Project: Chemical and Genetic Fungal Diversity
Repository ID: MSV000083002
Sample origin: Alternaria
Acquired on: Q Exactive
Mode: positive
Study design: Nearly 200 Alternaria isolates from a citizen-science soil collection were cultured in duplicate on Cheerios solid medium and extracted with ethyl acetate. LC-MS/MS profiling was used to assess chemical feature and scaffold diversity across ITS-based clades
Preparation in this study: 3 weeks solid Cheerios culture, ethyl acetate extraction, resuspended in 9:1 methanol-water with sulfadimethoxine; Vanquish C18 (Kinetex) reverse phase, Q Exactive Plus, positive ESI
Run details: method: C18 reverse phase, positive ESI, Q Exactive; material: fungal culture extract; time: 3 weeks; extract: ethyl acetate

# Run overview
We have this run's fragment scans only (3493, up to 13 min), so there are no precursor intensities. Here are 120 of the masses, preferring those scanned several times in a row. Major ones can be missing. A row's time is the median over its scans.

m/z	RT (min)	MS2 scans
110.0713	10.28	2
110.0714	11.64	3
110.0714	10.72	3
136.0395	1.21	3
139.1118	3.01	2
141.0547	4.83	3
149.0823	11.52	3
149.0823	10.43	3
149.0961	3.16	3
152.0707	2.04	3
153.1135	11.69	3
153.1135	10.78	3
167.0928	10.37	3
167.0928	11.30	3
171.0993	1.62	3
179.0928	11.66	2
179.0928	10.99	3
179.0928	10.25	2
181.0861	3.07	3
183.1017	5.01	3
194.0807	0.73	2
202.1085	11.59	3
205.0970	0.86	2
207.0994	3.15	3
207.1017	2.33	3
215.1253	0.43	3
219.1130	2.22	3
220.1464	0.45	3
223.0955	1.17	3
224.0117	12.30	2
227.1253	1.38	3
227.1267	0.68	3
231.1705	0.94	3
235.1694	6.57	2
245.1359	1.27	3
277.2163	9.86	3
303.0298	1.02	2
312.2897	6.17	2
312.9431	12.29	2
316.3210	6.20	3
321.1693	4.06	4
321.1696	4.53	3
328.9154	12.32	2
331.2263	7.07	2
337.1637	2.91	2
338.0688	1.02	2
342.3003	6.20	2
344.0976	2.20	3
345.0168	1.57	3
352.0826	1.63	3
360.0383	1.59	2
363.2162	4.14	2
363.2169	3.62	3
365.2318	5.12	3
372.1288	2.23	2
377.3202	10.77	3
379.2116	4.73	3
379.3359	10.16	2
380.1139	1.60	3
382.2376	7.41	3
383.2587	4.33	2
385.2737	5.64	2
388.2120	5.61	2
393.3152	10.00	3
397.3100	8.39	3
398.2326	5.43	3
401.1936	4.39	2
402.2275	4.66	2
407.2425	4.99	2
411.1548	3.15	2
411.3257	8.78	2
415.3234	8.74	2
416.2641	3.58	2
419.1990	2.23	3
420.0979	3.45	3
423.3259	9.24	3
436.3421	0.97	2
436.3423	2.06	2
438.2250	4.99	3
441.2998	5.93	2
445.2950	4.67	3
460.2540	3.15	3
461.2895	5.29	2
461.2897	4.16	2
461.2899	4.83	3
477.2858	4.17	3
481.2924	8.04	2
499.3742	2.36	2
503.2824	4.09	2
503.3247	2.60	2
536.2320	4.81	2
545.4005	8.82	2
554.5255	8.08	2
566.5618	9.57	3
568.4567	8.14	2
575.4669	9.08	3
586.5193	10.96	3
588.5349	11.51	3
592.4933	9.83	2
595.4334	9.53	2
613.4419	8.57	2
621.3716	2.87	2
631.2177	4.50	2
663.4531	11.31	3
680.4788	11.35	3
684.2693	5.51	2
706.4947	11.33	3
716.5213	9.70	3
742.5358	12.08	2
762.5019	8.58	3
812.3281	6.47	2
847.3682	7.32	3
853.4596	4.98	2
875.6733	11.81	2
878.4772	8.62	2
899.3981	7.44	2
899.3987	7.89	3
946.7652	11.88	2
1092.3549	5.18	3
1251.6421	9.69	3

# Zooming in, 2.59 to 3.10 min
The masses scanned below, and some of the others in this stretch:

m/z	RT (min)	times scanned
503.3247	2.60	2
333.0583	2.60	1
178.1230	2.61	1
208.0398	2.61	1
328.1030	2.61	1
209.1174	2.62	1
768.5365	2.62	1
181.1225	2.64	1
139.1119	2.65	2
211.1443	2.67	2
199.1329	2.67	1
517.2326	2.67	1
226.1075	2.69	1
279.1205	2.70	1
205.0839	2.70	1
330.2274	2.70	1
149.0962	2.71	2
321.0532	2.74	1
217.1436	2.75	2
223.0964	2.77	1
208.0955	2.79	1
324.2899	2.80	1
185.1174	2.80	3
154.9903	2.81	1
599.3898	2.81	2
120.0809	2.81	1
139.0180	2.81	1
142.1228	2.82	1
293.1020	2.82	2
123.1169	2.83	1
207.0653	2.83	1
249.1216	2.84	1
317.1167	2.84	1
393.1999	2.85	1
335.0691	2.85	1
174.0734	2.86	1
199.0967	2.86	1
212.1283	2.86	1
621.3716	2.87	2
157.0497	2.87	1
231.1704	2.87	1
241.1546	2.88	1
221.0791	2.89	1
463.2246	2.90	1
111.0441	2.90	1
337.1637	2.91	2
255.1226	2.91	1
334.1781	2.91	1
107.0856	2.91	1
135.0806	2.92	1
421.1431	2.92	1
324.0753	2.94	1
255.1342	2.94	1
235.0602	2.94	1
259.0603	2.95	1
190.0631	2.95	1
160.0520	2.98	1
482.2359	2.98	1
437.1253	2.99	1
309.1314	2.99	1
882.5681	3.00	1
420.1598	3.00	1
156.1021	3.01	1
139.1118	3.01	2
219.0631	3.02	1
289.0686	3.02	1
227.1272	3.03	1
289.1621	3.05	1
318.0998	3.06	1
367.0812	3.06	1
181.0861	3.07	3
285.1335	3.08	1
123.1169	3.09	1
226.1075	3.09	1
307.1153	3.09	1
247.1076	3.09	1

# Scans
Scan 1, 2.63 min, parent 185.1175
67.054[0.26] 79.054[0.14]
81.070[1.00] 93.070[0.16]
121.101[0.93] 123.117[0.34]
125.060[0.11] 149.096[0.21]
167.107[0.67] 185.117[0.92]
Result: Ion formula C10H17O3+; adduct and structure open. Estimated probability 1.00.

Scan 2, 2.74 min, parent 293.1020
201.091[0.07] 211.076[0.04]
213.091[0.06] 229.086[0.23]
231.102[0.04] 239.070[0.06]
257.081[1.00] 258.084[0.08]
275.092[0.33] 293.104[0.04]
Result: Formula C15H16O6, ion [M+H]+. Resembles Altenuene (COc1cc(O)c2c(c1)C1=CC(O)C(O)CC1(C)OC2=O) but not peak for peak; possibly an isomer.

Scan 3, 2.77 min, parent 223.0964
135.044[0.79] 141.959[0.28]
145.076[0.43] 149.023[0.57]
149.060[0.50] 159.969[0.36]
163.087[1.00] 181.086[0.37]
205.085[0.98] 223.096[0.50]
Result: Likely formula C12H14O4 ([M+H]+, ion C12H15O4+).

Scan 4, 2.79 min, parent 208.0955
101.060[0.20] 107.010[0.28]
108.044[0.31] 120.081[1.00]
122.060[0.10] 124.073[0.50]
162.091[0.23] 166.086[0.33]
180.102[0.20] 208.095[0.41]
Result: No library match. Formula: undetermined. Losses from the precursor: CH2O2 to 162.091. Low-mass fragments fit 122.060 C7H8NO+, 120.081 C8H10N+, 108.044 C6H6NO+, 101.060 C5H9O2+.

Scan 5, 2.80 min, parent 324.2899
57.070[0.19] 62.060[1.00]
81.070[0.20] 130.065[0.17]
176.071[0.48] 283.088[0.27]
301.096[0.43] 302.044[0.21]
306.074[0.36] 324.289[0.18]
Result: Fragments are those of a N-acylethanolamine. Mass fits NAE 18:2, C20H37NO2, as [M+H]+.

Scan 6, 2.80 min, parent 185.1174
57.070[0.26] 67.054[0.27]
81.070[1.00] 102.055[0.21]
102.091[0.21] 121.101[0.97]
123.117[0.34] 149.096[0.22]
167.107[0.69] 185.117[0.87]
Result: Ion formula C10H17O3+; adduct and structure open. Estimated probability 1.00.

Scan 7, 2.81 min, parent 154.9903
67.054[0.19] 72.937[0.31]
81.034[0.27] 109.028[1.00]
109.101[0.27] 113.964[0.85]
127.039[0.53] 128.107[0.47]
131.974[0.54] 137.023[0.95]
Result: Likely iron adduct ion: FeC4H7N2O+. Estimated probability 0.93.

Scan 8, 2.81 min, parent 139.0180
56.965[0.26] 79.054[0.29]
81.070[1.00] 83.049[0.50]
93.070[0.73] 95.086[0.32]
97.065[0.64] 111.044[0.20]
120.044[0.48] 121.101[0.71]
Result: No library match. Formula: undetermined.

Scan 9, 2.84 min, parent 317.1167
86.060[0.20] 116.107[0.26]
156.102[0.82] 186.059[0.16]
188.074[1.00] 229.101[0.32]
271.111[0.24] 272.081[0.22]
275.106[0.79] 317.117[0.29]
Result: Likely formula C13H20N2O5S ([M+H]+, ion C13H21N2O5S+). Estimated probability 0.93.

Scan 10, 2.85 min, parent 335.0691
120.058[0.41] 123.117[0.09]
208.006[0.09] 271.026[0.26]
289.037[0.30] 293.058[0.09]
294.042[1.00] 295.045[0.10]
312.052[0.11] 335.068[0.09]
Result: Likely iron adduct ion: FeC14H19N2O4+. Estimated probability 0.66.

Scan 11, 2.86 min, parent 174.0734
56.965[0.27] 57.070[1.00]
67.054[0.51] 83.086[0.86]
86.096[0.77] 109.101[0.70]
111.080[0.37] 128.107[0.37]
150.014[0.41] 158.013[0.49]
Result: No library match. Formula: undetermined.

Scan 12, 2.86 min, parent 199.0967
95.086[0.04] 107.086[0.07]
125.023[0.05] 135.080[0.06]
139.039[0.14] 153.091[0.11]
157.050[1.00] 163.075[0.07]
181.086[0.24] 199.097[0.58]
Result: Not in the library, but it fragments like Frequentin (CCCC=CC=CC1CC(O)C(O)C(=O)C1C=O) offset by -54.0470 = -C4H6. Formula C10H14O4, [M+H]+. The formula is firmer than the structure.

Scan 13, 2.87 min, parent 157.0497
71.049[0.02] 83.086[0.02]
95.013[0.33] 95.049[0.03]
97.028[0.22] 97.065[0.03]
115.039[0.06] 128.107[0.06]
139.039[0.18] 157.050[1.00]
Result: Ion formula C7H9O4+; adduct and structure open. Estimated probability 1.00.

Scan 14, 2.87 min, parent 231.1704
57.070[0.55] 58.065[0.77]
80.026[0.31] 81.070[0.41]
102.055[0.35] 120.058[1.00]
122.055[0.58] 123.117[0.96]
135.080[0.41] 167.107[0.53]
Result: Likely formula C11H19NO3 ([M+NH4]+, ion C11H23N2O3+). Estimated probability 0.71.

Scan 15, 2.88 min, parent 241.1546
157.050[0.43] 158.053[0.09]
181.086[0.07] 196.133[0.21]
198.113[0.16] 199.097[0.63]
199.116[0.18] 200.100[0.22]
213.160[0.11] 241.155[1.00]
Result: Ion formula C12H21N2O3+; adduct and structure open. This scan alone may not settle the call.

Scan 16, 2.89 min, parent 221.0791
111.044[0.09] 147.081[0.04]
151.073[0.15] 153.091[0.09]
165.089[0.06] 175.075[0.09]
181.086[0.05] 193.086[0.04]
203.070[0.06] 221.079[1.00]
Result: Elutes with scan 12, and the two masses fit one molecule, C10H14O4, as [M+H]+ there and [M+Na]+ here. The ion is then C10H14NaO4+.

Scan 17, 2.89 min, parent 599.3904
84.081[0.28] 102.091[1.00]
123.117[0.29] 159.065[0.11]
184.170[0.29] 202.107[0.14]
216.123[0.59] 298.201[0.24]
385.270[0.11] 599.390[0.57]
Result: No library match. Formula candidates: C31H55N2O9+ 0.75. Low-mass fragments fit 159.065 C7H11O4+, 123.117 C9H15+, 102.091 C5H12NO+, 84.081 C5H10N+.

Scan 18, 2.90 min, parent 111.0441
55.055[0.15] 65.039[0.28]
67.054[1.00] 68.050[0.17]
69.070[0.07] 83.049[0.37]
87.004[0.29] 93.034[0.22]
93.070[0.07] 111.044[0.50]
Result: Ion formula C6H7O2+; adduct and structure open. Estimated probability 1.00.

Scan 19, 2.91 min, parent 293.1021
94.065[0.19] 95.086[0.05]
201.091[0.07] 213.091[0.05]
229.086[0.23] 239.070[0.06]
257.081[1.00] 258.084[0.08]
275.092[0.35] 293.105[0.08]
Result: [M+H]+ of C15H16O6. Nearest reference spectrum Altenuene, COc1cc(O)c2c(c1)C1=CC(O)C(O)CC1(C)OC2=O; the fit is partial, so an isomer is as likely.

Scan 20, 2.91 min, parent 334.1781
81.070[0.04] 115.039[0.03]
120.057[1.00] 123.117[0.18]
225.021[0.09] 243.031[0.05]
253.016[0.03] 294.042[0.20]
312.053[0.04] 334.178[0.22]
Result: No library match. Formula candidates: C15H29NO5P+ 0.20. Low-mass fragments fit 123.117 C9H15+.

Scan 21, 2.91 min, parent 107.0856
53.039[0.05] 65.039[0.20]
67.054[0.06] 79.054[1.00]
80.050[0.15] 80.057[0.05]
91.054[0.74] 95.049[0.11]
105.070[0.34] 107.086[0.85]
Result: Ion formula C8H11+; adduct and structure open. Estimated probability 1.00.

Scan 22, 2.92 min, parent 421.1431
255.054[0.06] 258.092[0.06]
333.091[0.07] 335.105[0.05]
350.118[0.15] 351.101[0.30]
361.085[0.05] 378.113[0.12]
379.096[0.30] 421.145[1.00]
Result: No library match. Formula candidates: C20H25N2O6S+ 0.77. The first would be C20H24N2O6S as [M+H]+. Losses from the precursor: C3H6 to 379.096.

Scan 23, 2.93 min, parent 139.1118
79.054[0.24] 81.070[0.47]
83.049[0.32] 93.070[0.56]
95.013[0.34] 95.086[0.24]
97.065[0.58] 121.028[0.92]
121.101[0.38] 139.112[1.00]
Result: Likely formula C9H14O ([M+H]+, ion C9H15O+). Estimated probability 0.91.

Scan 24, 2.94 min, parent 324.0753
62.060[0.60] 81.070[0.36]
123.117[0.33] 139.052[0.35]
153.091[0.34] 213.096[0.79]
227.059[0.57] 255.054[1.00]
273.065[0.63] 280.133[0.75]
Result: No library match. Formula: undetermined. Low-mass fragments fit 123.117 C9H15+, 81.070 C6H9+, 62.060 C2H8NO+.

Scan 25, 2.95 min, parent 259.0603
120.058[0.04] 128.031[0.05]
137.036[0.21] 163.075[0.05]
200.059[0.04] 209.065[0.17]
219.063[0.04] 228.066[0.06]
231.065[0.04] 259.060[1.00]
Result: Ion formula C14H11O5+; adduct and structure open. This scan alone may not settle the call.

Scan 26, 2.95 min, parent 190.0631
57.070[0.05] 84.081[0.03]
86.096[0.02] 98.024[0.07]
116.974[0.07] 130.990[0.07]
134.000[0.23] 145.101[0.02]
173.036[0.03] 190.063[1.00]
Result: Likely formula C8H12ClNO2 ([M+H]+, ion C8H13ClNO2+). Estimated probability 0.86.

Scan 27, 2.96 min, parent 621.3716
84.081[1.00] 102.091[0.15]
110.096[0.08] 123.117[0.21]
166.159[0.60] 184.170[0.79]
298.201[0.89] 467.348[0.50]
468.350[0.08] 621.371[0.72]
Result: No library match. Formula: undetermined. Low-mass fragments fit 166.159 C11H20N+, 123.117 C9H15+, 110.096 C7H12N+, 102.091 C5H12NO+, 84.081 C5H10N+.

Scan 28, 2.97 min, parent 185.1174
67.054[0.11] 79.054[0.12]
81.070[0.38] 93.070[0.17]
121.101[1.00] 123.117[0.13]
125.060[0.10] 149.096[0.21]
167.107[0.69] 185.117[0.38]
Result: Ion formula C10H17O3+; adduct and structure open. Estimated probability 1.00.

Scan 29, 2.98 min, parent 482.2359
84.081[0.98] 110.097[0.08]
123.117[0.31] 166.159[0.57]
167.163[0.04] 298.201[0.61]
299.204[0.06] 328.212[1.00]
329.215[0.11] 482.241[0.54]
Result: Likely formula C22H37NO9 ([M+Na]+, ion C22H37NNaO9+). This ion alone may not settle the call. Estimated probability 0.79.

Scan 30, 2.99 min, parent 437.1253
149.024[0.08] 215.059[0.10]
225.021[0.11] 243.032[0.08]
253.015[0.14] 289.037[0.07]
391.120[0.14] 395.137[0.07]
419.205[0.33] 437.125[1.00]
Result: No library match. Formula: undetermined. Losses from the precursor: CH2O2 to 391.120.

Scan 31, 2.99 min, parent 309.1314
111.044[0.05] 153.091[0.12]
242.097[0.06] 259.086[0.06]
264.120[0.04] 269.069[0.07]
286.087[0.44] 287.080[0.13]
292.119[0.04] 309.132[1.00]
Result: Ion formula probably C14H22NaO6+. This ion alone may not settle the call.

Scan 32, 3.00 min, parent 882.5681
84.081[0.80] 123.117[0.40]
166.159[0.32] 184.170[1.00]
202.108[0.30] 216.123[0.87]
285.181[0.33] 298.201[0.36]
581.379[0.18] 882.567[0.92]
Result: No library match. Formula: undetermined. Low-mass fragments fit 166.159 C11H20N+, 123.117 C9H15+, 84.081 C5H10N+.

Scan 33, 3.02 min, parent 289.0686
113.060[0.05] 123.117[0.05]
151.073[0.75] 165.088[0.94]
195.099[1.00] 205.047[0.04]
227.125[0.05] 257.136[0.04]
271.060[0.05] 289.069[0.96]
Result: Ion formula probably C13H14NaO6+. This ion alone may not settle the call.

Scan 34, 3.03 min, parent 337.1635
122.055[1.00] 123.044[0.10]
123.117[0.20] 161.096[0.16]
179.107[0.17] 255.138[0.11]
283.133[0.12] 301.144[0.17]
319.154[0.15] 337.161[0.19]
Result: Likely formula C18H24O6 ([M+H]+, ion C18H25O6+). This scan alone may not settle the call. Estimated probability 0.84.

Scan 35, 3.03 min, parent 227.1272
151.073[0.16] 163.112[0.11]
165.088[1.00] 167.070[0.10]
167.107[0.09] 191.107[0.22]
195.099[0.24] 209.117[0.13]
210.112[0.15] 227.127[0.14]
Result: Ion formula C12H19O4+; adduct and structure open. This scan alone may not settle the call. Much of the strong signal is not assigned to this ion.

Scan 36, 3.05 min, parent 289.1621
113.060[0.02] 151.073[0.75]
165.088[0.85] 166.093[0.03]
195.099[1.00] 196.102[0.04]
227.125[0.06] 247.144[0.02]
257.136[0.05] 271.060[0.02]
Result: Tentatively COCN(CO)c1nc(N)nc(N(COC)COC)n1 (C10H20N6O4, [M+H]+). Estimated probability 0.50.
Structure candidates for C10H20N6O4 [M+H]+, most likely first:
COCN(CO)c1nc(N)nc(N(COC)COC)n1 0.50
COCNc1nc(NCOC)nc(N(CO)COC)n1 0.13
other 0.37

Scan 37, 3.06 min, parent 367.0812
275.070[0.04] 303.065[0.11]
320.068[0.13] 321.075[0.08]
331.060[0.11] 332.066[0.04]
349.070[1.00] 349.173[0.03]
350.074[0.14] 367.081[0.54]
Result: Likely formula C20H14O7 ([M+H]+, ion C20H15O7+). Estimated probability 0.87.

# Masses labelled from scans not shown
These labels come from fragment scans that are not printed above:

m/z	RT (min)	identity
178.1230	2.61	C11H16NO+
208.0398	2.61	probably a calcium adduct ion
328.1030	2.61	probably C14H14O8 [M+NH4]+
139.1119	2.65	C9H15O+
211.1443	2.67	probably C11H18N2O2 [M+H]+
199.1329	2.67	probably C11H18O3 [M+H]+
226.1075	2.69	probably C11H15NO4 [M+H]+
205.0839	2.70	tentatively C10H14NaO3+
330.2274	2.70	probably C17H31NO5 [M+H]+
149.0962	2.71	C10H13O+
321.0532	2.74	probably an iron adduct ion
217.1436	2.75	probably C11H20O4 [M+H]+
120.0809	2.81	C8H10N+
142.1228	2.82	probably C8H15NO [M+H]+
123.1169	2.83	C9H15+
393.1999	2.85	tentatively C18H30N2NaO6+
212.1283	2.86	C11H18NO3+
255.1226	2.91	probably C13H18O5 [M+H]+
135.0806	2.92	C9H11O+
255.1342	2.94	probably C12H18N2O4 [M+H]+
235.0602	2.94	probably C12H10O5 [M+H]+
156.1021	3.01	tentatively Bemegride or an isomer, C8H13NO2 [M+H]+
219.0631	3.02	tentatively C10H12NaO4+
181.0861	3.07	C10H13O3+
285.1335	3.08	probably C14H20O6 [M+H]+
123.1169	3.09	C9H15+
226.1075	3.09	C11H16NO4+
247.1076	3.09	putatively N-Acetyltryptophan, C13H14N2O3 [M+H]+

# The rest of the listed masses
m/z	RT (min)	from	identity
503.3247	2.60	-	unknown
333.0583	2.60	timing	probably [M+Na]+ of the molecule that gives 328.1030 (C14H14O8)
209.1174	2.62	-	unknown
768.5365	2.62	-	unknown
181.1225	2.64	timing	probably [M+H-H2O]+ of the molecule that gives 199.1329 (C11H18O3)
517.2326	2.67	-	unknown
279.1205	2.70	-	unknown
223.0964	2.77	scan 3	probably C12H14O4 [M+H]+
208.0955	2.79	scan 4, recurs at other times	unknown (perhaps background, or a peak's tail)
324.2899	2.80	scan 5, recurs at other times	NAE 18:2, C20H37NO2 [M+H]+ (perhaps background, or a peak's tail)
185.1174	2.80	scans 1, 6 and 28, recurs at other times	C10H17O3+ (perhaps background, or a peak's tail)
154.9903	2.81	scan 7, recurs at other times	probably an iron adduct ion (perhaps background, or a peak's tail)
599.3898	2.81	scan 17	unknown
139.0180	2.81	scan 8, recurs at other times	unknown (perhaps background, or a peak's tail)
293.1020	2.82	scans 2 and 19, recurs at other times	tentatively Altenuene or an isomer, C15H16O6 [M+H]+ (perhaps background, or a peak's tail)
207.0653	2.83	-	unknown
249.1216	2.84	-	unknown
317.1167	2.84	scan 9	probably C13H20N2O5S [M+H]+
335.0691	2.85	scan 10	probably an iron adduct ion
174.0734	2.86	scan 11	unknown
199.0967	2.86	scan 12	probably C10H14O4 [M+H]+
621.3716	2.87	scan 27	unknown
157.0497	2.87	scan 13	C7H9O4+
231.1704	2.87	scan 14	probably C11H19NO3 [M+NH4]+
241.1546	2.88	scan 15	probably C12H21N2O3+
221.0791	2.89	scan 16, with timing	probably [M+Na]+ of the molecule that gives 199.0967 (C10H14O4)
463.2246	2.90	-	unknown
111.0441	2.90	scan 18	C6H7O2+
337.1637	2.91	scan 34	probably C18H24O6 [M+H]+
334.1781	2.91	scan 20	unknown
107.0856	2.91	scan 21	C8H11+
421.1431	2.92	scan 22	unknown
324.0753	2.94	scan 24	unknown
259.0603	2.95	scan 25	probably C14H11O5+
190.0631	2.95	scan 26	probably C8H12ClNO2 [M+H]+
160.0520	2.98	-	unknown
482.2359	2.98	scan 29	probably C22H37NO9 [M+Na]+
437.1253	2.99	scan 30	unknown
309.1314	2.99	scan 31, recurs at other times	tentatively C14H22NaO6+ (perhaps background, or a peak's tail)
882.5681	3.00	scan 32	unknown
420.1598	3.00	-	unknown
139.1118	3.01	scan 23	probably C9H14O [M+H]+
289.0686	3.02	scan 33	tentatively C13H14NaO6+
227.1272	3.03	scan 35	probably C12H19O4+ (the spectrum may be mixed)
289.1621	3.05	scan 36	tentatively COCN(CO)c1nc(N)nc(N(COC)COC)n1, C10H20N6O4 [M+H]+, usually a lab contaminant
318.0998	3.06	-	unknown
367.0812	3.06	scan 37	probably C20H14O7 [M+H]+
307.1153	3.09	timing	probably [M+Na]+ of the molecule that gives 285.1335 (C14H20O6)

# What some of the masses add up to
- At 2.61 min, 2 masses probably come from one molecule, C14H14O8: 328.1030 [M+NH4]+ and 333.0583 [M+Na]+.
- At 2.67 min, 2 masses probably come from one molecule, C11H18O3: 199.1329 [M+H]+ and 181.1225 [M+H-H2O]+.
- At 2.86 min, 2 masses probably come from one molecule, C10H14O4: 199.0967 [M+H]+ and 221.0791 [M+Na]+.
- At 3.08 min, 2 masses probably come from one molecule, C14H20O6: 285.1335 [M+H]+ and 307.1153 [M+Na]+.